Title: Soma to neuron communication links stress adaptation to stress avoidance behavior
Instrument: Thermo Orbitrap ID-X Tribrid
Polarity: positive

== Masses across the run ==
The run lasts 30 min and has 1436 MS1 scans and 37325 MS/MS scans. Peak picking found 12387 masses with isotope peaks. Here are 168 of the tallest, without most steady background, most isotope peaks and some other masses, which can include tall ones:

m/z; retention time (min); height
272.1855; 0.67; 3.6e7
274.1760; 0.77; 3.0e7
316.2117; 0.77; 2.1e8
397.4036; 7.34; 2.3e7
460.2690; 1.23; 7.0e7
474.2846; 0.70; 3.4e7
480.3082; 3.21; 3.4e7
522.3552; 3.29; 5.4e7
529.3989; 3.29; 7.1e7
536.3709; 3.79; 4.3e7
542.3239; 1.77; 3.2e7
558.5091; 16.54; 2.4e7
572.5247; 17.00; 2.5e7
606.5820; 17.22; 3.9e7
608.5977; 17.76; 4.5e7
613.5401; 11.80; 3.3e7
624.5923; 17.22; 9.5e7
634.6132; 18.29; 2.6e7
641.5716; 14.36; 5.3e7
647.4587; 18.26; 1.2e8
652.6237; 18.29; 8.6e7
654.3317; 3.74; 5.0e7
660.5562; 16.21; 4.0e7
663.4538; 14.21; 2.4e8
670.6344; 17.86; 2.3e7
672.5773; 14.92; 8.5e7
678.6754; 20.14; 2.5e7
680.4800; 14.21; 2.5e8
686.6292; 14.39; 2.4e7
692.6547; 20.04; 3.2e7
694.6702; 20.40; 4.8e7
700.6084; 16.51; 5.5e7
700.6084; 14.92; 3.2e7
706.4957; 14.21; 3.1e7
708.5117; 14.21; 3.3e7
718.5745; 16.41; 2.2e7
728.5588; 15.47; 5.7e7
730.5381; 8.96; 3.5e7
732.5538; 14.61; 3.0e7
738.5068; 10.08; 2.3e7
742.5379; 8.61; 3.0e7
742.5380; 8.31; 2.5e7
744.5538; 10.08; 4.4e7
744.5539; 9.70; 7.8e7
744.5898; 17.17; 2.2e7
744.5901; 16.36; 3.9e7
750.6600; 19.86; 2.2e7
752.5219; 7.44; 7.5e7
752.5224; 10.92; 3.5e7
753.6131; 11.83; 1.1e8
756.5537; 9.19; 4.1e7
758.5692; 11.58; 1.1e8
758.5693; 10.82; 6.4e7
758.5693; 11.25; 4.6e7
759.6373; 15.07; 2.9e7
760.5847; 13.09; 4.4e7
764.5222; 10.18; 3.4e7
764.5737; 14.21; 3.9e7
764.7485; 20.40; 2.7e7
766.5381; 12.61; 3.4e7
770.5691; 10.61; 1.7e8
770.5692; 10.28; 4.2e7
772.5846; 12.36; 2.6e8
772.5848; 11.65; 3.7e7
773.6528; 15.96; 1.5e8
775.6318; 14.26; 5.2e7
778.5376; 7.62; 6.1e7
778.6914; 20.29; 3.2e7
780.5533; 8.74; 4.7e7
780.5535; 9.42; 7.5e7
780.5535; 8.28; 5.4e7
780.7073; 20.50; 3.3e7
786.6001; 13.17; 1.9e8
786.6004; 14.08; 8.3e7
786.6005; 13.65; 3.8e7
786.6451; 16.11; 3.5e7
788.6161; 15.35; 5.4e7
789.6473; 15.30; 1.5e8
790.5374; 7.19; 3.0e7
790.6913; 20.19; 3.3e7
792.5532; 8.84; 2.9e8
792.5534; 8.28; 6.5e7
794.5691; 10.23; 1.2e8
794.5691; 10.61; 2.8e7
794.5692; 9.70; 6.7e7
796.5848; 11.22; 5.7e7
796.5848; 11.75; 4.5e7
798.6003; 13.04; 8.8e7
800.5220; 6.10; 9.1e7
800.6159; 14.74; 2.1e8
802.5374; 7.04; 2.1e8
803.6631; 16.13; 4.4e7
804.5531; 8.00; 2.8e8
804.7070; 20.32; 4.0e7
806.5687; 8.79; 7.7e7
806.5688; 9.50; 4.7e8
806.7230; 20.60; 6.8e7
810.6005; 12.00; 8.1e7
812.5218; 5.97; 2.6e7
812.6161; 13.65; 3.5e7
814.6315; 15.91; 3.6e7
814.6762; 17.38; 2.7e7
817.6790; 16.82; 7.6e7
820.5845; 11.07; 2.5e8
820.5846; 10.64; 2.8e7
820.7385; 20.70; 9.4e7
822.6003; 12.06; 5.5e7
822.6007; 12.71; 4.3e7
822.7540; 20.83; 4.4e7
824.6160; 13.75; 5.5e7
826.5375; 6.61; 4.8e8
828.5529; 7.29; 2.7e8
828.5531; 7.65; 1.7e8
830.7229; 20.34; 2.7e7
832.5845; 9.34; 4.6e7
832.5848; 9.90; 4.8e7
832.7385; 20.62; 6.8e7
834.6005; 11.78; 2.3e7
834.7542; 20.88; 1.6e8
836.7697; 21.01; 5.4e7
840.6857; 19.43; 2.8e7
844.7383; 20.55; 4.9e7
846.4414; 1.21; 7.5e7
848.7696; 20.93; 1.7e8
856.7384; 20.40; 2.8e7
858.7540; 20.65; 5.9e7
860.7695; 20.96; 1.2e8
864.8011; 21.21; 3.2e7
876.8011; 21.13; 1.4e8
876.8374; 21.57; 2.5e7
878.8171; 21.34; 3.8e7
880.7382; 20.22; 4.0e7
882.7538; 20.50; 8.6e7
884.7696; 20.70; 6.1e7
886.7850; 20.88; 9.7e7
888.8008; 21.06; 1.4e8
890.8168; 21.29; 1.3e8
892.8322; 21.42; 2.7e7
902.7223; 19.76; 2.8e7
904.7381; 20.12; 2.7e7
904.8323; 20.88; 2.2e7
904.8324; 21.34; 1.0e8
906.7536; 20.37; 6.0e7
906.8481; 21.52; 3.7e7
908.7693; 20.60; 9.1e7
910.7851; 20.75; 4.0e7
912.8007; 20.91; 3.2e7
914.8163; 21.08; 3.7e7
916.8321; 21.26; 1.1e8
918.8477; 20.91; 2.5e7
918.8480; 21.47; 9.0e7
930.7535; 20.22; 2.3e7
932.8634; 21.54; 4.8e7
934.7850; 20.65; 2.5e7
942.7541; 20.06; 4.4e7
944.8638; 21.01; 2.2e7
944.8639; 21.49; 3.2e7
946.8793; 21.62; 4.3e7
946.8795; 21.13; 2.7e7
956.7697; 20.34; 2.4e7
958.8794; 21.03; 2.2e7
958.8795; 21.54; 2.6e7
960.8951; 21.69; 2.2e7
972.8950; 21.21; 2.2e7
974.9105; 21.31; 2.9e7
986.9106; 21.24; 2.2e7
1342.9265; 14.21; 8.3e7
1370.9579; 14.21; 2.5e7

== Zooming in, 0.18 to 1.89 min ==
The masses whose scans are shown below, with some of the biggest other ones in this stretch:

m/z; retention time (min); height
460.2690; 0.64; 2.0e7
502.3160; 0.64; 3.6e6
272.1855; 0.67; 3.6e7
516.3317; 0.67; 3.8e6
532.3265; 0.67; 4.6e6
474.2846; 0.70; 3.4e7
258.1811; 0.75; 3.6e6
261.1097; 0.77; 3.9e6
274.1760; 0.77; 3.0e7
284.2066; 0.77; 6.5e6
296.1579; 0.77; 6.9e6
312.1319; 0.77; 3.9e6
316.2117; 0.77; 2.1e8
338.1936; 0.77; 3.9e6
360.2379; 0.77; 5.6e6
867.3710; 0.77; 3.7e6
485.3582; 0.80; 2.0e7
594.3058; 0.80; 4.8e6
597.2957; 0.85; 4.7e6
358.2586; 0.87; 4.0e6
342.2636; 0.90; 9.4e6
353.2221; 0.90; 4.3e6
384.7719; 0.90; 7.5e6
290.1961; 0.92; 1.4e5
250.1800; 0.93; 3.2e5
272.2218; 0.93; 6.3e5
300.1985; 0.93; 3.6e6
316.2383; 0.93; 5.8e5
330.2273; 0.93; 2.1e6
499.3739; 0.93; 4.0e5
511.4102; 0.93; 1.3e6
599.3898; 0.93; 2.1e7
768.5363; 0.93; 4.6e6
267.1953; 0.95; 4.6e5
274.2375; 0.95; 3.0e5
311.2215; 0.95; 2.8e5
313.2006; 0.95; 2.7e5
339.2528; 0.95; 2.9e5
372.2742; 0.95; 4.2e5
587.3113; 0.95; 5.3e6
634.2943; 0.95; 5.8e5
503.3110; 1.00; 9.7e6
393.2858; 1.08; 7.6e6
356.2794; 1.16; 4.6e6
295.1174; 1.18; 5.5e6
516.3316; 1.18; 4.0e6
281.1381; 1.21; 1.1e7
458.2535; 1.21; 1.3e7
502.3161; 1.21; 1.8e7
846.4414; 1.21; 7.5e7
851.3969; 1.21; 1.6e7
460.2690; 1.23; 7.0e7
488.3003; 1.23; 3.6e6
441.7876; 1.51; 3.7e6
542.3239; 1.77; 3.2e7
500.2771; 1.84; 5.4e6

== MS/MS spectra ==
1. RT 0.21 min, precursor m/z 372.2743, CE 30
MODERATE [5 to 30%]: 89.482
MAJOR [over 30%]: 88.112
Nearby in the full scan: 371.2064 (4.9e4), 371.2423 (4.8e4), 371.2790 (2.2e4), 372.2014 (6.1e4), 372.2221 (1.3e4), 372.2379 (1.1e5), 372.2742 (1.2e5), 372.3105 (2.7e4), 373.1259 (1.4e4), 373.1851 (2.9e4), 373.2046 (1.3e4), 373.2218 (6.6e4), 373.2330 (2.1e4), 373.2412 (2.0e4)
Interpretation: Ion formula C20H38NO5+; adduct and structure open. This scan alone may not settle the call. Confidence 0.95. The spectrum may be mixed.
Candidates for C20H34O5 [M+NH4]+, with the chance of each: PGD1, CCCCCC(O)C=CC1C(=O)CC(O)C1CCCCCCC(=O)O: 0.23 | alprostadil, CCCCCC(O)C=CC1C(O)CC(=O)C1CCCCCCC(=O)O: 0.03 | other: 0.74
Peaks: 88.112 C5H14N+

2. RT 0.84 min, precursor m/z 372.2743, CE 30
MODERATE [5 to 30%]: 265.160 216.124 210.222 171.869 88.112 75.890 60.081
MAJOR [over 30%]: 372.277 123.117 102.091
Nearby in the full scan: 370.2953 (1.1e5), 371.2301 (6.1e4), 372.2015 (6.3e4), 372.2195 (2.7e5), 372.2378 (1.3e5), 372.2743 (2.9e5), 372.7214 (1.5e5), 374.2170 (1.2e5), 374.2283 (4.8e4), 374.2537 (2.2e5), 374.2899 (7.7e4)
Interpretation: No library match. No confident formula. Neutral losses: C6H10O5 to 210.222. Fragments with one fitting formula: 123.117 C9H15+, 102.091 C5H12NO+, 88.112 C5H14N+, 60.081 C3H10N+. The spectrum may be mixed.

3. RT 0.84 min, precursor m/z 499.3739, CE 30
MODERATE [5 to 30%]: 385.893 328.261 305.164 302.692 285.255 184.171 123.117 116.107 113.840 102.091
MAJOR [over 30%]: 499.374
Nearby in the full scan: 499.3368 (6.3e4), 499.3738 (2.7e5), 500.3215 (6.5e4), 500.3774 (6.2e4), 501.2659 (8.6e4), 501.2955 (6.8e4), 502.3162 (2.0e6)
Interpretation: Best ion formula, uncertain: C27H51N2O6+. This scan alone may not settle the call.

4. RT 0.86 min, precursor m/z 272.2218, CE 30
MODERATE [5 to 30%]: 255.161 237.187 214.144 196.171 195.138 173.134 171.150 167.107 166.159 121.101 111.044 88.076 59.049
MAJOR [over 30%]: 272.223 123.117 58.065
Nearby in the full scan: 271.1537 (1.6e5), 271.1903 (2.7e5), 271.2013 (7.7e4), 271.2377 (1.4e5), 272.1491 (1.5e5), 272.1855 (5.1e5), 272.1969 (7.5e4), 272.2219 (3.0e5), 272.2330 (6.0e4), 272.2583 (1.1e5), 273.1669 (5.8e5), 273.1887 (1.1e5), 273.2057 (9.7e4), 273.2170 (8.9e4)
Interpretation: Ion formula C15H30NO3+; adduct and structure open. Confidence 0.99.
Peaks: 58.065 C3H8N+ | 59.049 C3H7O+ | 88.076 C4H10NO+ loss of C11H20O2 | 111.044 C6H7O2+ | 121.101 C9H13+ | 123.117 C9H15+ loss of C6H15NO3 | 166.159 C11H20N+ loss of C4H10O3 | 195.138 C12H19O2+ | 214.144 C11H20NO3+ loss of C4H10 | 272.223 precursor

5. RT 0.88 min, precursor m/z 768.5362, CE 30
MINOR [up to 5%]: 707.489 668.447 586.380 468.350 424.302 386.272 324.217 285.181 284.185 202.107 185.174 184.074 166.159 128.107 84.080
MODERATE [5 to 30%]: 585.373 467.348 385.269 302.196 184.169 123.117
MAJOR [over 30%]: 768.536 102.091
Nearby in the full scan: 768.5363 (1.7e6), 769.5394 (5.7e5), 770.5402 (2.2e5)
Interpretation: Best ion formula, uncertain: C42H70N7O6+. Another ion of the same compound would help confirm this. Confidence 0.71.
Peaks: 84.080 C5H10N+ | 102.091 C5H12NO+ | 123.117 C9H15+ | 128.107 C7H14NO+ | 166.159 C11H20N+ | 184.169 C11H22NO+ | 202.107 C9H16NO4+ | 585.373 C31H49N6O5+ loss of C11H21NO | 768.536 precursor

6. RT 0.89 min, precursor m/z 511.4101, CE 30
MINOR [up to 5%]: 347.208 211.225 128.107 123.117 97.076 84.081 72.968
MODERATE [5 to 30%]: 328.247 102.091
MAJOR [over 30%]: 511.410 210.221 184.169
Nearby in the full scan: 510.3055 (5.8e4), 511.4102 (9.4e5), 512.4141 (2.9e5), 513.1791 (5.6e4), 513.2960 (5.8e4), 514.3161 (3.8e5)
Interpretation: The ion is best explained as C29H55N2O5+.
Peaks: 102.091 C5H12NO+ | 184.169 C11H22NO+ | 210.221 C14H28N+ | 328.247 C18H34NO4+ loss of C11H21NO | 511.410 precursor

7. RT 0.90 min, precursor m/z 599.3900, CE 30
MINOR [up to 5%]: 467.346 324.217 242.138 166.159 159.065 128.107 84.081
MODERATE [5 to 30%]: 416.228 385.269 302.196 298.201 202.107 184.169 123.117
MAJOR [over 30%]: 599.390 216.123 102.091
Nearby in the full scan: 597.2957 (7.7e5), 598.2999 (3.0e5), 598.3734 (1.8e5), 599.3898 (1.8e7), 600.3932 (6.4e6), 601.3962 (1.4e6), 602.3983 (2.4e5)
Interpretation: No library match. Tentative formulas, best first: C31H55N2O9+, score 0.81. Under C31H55N2O9+: assigned ions: 416.228 C20H34NO8+, 385.269 C20H37N2O5+, 302.196 C15H28NO5+, 298.201 C16H28NO4+, 216.123 C10H18NO4+, 202.107 C9H16NO4+, 184.169 C11H22NO+, 128.107 C7H14NO+, 123.117 C9H15+, 102.091 C5H12NO+, 84.081 C5H10N+.

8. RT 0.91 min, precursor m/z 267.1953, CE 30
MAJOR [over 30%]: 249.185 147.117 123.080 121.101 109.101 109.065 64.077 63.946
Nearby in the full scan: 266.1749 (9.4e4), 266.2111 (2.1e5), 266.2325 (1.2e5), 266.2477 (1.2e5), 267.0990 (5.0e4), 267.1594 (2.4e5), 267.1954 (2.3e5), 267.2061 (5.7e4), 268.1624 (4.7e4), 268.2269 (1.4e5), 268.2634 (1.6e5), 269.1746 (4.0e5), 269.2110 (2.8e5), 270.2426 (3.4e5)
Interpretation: Ion formula C16H27O3+; adduct and structure open. Confidence 0.97.
Candidates for C16H26O3 [M+H]+, with the chance of each: 3,4-Dimethyl-5-propyl-2-furanheptanoic acid, CCCc1oc(CCCCCCC(=O)O)c(C)c1C: 0.21 | 11-(3-oxocyclopenten-1-yl)undecanoic acid, O=C(O)CCCCCCCCCCC1=CC(=O)CC1: 0.07 | 9-(5-propylfuran-2-yl)nonanoic acid, CCCc1ccc(CCCCCCCCC(=O)O)o1: 0.06 | 9-(5-ethyl-3-methylfuran-2-yl)nonanoic acid, CCc1cc(C)c(CCCCCCCCC(=O)O)o1: 0.05 | other: 0.61
Peaks: 109.065 C7H9O+ loss of C9H18O2 | 109.101 C8H13+ loss of C8H14O3 | 121.101 C9H13+ loss of C7H14O3 | 123.080 C8H11O+ loss of C8H16O2 | 147.117 C11H15+ loss of C5H12O3 | 249.185 C16H25O2+ loss of H2O

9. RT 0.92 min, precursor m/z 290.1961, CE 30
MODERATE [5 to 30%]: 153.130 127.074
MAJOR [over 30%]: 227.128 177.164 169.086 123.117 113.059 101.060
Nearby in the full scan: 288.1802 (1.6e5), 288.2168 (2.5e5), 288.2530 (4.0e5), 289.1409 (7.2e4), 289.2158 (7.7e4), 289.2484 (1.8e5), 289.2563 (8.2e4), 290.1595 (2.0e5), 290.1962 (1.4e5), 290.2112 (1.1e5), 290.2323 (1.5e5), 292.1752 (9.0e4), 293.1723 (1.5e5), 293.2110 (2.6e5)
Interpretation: Ion C14H28NO5+, likely [M+NH4]+ of C14H24O5; structure open. This scan alone may not settle the call. Confidence 0.72. The spectrum may be mixed.
Peaks: 101.060 C5H9O2+ loss of C9H19NO3 | 113.059 C6H9O2+ loss of C8H19NO3 | 123.117 C9H15+ loss of C5H13NO5 | 127.074 C7H11O2+ loss of C7H17NO3 | 177.164 C13H21+

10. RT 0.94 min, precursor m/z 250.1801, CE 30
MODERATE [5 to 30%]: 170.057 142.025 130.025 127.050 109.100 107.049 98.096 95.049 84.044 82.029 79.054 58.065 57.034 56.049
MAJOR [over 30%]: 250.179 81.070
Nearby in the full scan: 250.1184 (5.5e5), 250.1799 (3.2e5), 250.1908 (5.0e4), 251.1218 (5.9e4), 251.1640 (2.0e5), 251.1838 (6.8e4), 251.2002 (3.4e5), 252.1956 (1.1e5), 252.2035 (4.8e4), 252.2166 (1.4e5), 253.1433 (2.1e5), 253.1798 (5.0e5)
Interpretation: Ion C15H24NO2+, likely [M+H]+ of C15H23NO2; structure open. Confidence 0.97.
Peaks: 56.049 C3H6N+ loss of C12H18O2 | 57.034 C3H5O+ loss of C12H19NO | 58.065 C3H8N+ loss of C12H16O2 | 79.054 C6H7+ loss of C9H17NO2 | 81.070 C6H9+ loss of C9H15NO2 | 82.029 C4H4NO+ loss of C11H20O | 84.044 C4H6NO+ loss of C11H18O | 95.049 C6H7O+ loss of C9H17NO | 98.096 C6H12N+ loss of C9H12O2 | 107.049 C7H7O+ loss of C8H17NO | 109.100 C8H13+ loss of C7H11NO2 | 250.179 precursor

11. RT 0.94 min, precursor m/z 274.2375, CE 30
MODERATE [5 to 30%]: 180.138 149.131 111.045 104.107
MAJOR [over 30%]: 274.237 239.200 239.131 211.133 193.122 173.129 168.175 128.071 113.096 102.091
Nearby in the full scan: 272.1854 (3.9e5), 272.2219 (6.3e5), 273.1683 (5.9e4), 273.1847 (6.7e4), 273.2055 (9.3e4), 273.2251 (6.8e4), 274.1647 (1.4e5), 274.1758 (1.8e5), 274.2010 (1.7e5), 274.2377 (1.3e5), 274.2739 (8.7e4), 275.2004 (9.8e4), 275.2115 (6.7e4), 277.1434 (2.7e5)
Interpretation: Best ion formula, uncertain: C15H32NO3+. This scan alone may not settle the call. Confidence 0.72. The spectrum may be mixed.
Peaks: 102.091 C5H12NO+ loss of C10H20O2 | 104.107 C5H14NO+ loss of C10H18O2 | 113.096 C7H13O+ loss of C8H19NO2 | 128.071 C6H10NO2+ | 149.131 C11H17+ | 168.175 C11H22N+ loss of C4H10O3 | 239.200 C15H27O2+ loss of H2O + NH3 | 274.237 precursor

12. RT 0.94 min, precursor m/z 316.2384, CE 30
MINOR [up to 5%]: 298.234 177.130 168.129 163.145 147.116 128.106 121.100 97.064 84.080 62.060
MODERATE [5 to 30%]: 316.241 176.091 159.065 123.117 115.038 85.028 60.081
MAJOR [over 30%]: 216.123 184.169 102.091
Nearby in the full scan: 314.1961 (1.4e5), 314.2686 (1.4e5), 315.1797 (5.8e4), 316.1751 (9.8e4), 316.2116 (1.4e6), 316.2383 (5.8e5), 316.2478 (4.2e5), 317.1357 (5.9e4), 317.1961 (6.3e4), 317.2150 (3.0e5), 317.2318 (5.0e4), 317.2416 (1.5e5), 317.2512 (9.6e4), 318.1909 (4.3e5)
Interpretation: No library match. No confident formula. Fragments with one fitting formula: 123.117 C9H15+, 102.091 C5H12NO+, 85.028 C4H5O2+, 60.081 C3H10N+. The spectrum may be mixed.

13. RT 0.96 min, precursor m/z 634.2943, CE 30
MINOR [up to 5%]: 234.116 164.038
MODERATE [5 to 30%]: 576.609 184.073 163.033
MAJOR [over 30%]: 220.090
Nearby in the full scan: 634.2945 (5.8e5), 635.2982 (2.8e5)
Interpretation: Formula only (level 4): C33H37F2N7O4, [M+H]+.
Peaks: 234.116 C8H14F2N5O+

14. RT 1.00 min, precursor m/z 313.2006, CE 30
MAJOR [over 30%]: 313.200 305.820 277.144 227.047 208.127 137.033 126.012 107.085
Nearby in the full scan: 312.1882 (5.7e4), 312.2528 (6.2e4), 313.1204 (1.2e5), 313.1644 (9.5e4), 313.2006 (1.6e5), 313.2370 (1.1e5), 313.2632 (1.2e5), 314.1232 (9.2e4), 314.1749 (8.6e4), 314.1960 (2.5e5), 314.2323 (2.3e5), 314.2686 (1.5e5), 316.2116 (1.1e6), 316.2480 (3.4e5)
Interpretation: Best ion formula, uncertain: C17H29O5+. Another ion of the same compound would help confirm this. The spectrum may be mixed.

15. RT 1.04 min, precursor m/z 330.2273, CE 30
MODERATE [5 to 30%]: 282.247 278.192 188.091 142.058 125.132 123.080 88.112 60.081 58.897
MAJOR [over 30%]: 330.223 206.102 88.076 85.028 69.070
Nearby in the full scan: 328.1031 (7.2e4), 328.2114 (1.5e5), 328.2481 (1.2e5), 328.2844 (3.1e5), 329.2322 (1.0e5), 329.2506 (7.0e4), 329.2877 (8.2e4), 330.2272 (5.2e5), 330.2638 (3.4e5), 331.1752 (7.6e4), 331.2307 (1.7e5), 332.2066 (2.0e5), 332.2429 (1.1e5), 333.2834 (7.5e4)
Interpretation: CAR 10:1;O, C17H31NO5, [M+H]+; acylcarnitine by its class-specific fragments.
Peaks: 60.081 C3H10N+ | 69.070 C5H9+ | 85.028 C4H5O2+ | 88.076 C4H10NO+ | 88.112 C5H14N+ | 123.080 C8H11O+ | 125.132 C9H17+ | 188.091 C8H14NO4+ loss of C9H18O | 206.102 C8H16NO5+ loss of C9H16 | 330.223 precursor

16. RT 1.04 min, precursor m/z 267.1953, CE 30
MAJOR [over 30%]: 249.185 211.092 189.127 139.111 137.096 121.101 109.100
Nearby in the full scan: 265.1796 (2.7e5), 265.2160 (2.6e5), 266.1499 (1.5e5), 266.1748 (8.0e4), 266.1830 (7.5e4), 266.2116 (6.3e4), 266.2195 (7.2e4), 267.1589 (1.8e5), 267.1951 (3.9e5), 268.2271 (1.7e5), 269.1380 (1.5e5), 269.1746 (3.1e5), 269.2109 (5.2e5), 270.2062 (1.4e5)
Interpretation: Ion formula C16H27O3+; adduct and structure open. Confidence 0.96.
Peaks: 109.100 C8H13+ loss of C8H14O3 | 121.101 C9H13+ loss of C7H14O3 | 137.096 C9H13O+ loss of C7H14O2 | 139.111 C9H15O+ loss of C7H12O2 | 189.127 C13H17O+ | 249.185 C16H25O2+ loss of H2O

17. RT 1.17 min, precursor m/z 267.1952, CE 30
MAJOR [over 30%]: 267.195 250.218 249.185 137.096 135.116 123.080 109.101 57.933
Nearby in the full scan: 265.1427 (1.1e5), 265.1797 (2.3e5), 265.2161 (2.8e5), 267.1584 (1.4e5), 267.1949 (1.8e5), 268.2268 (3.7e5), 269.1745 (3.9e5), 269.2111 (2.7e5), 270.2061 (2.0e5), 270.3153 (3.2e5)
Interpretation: Best ion formula, uncertain: C16H27O3+. Confidence 0.79.
Candidates for C16H26O3 [M+H]+, with the chance of each: 3,5-diethyl-5-(2-ethyl-5-oxohexyl)furan-2-one, CCC1=CC(CC)(CC(CC)CCC(C)=O)OC1=O: 0.16 | CCCC1OC1C(=O)C1(O)CC2CCC1(C)C2(C)C: 0.11 | CC1C(C)C2OC1C1C3OC(CC3C(C)(C)O)C21C: 0.04 | other: 0.69
Peaks: 109.101 C8H13+ loss of C8H14O3 | 123.080 C8H11O+ loss of C8H16O2 | 135.116 C10H15+ loss of C6H12O3 | 137.096 C9H13O+ loss of C7H14O2 | 249.185 C16H25O2+ loss of H2O | 267.195 precursor

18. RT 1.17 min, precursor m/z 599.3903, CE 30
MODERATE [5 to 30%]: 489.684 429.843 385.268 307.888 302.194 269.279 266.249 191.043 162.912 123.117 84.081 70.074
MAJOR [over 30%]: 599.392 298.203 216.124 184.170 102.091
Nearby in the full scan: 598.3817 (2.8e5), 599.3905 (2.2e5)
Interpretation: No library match. No confident formula. Fragments with one fitting formula: 102.091 C5H12NO+, 84.081 C5H10N+. Possible markers: 84.081 (lysine or pipecolate immonium).

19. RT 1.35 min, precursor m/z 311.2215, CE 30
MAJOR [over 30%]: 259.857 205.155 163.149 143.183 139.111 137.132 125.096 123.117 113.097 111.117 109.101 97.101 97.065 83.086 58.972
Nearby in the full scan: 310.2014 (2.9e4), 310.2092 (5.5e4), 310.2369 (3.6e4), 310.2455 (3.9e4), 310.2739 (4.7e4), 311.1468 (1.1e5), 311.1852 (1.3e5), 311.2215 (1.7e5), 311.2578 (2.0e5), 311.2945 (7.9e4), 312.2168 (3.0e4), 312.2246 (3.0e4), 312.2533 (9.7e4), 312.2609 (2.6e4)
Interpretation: Best ion formula, uncertain: C18H31O4+. Confidence 0.75. The spectrum may be mixed.
Peaks: 83.086 C6H11+ | 97.065 C6H9O+ | 97.101 C7H13+ | 109.101 C8H13+ | 111.117 C8H15+ | 113.097 C7H13O+ loss of C11H18O3 | 123.117 C9H15+ loss of C9H16O4 | 125.096 C8H13O+ loss of C10H18O3 | 137.132 C10H17+ loss of C8H14O4 | 139.111 C9H15O+ loss of C9H16O3

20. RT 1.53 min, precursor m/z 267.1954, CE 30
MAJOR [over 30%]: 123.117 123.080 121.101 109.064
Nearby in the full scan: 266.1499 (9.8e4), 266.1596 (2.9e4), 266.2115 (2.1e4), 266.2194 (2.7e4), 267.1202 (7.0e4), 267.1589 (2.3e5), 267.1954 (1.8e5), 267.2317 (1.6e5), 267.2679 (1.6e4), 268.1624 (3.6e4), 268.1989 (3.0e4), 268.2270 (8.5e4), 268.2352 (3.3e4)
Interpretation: Ion C16H27O3+, likely [M+H]+ of C16H26O3; structure open. Confidence 0.72. The spectrum may be mixed.
Peaks: 109.064 C7H9O+ loss of C9H18O2 | 121.101 C9H13+ loss of C7H14O3 | 123.080 C8H11O+ loss of C8H16O2 | 123.117 C9H15+ loss of C7H12O3

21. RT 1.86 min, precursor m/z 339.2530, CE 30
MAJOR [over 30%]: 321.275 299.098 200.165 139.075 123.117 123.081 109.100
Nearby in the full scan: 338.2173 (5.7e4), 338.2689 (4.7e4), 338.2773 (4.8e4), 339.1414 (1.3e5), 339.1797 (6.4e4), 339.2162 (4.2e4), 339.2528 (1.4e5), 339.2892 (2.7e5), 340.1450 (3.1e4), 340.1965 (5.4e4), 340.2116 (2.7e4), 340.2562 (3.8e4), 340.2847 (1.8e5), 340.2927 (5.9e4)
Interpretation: Best ion formula, uncertain: C20H35O4+. Confidence 0.84. The spectrum may be mixed.
Candidates for C20H34O4 [M+H]+, with the chance of each: Nuapapuin a methyl ester, COC(=O)C(C)C1CCC(C)(CCC2=C(C)CCCC2(C)C)OO1: 0.43 | CCC(C)(C)C(=O)OC1(C2COC(=O)C2)CC(C)(C)CC(C)(C)C1: 0.03 | other: 0.54
Peaks: 109.100 C8H13+ | 123.081 C8H11O+ | 123.117 C9H15+ | 139.075 C8H11O2+

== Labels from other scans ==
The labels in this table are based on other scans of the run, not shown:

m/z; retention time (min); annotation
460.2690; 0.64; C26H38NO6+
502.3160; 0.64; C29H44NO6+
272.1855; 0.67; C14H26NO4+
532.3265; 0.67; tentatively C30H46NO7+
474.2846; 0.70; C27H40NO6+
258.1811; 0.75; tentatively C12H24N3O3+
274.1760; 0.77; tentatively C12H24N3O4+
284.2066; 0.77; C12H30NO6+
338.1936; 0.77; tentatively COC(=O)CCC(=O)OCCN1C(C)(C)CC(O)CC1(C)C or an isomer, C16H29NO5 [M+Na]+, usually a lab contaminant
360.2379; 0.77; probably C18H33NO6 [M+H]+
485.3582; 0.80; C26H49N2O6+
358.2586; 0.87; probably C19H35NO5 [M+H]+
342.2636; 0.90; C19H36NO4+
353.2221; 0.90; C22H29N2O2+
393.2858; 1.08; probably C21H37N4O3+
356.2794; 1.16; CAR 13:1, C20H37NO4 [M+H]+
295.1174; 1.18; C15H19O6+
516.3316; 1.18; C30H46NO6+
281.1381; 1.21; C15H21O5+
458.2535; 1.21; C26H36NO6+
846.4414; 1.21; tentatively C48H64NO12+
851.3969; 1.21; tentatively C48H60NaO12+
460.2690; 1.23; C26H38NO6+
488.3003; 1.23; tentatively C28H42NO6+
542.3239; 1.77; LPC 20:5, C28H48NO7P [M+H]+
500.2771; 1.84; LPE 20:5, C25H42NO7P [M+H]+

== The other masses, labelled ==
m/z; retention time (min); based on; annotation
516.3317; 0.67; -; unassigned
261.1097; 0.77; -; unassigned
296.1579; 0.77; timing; probably [M+Na]+ of the molecule that gives 274.1760 (tentatively C12H23N3O4)
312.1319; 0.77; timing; probably [M+K]+ of the molecule that gives 274.1760 (tentatively C12H23N3O4)
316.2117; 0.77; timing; probably [M+H]+ of the molecule that gives 338.1936 (tentatively COC(=O)CCC(=O)OCCN1C(C)(C)CC(O)CC1(C)C or an isomer), usually a lab contaminant
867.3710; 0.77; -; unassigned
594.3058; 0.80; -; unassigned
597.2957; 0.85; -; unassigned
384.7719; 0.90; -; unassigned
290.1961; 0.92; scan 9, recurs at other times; probably C14H24O5 [M+NH4]+ (the spectrum may be mixed) (perhaps background, or a peak's tail)
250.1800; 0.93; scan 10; probably C15H23NO2 [M+H]+
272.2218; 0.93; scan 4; C15H30NO3+
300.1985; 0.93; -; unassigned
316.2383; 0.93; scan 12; unassigned
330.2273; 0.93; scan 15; CAR 10:1;O, C17H31NO5 [M+H]+
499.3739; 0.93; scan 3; tentatively C27H51N2O6+
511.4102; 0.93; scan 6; C29H55N2O5+
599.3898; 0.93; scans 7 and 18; unassigned
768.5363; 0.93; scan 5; tentatively C42H70N7O6+
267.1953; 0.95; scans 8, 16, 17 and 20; probably C16H26O3 [M+H]+ (the spectrum may be mixed)
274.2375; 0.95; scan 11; tentatively C15H32NO3+ (the spectrum may be mixed)
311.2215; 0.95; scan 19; tentatively C18H31O4+ (the spectrum may be mixed)
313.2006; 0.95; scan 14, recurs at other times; tentatively C17H29O5+ (the spectrum may be mixed) (perhaps background, or a peak's tail)
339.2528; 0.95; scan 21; tentatively C20H35O4+ (the spectrum may be mixed)
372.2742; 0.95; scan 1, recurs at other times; probably C20H38NO5+ (the spectrum may be mixed) (perhaps background, or a peak's tail)
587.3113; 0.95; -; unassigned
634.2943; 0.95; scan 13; probably C33H37F2N7O4 [M+H]+
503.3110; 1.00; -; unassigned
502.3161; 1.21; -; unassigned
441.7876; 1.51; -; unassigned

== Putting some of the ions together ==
- At 0.77 min, 2 masses probably come from one molecule, tentatively COC(=O)CCC(=O)OCCN1C(C)(C)CC(O)CC1(C)C or an isomer (C16H29NO5), usually a lab contaminant: 338.1936 [M+Na]+ and 316.2117 [M+H]+.
- At 0.77 min, 3 masses probably come from one molecule, C12H23N3O4: 274.1760 [M+H]+, 296.1579 [M+Na]+ and 312.1319 [M+K]+.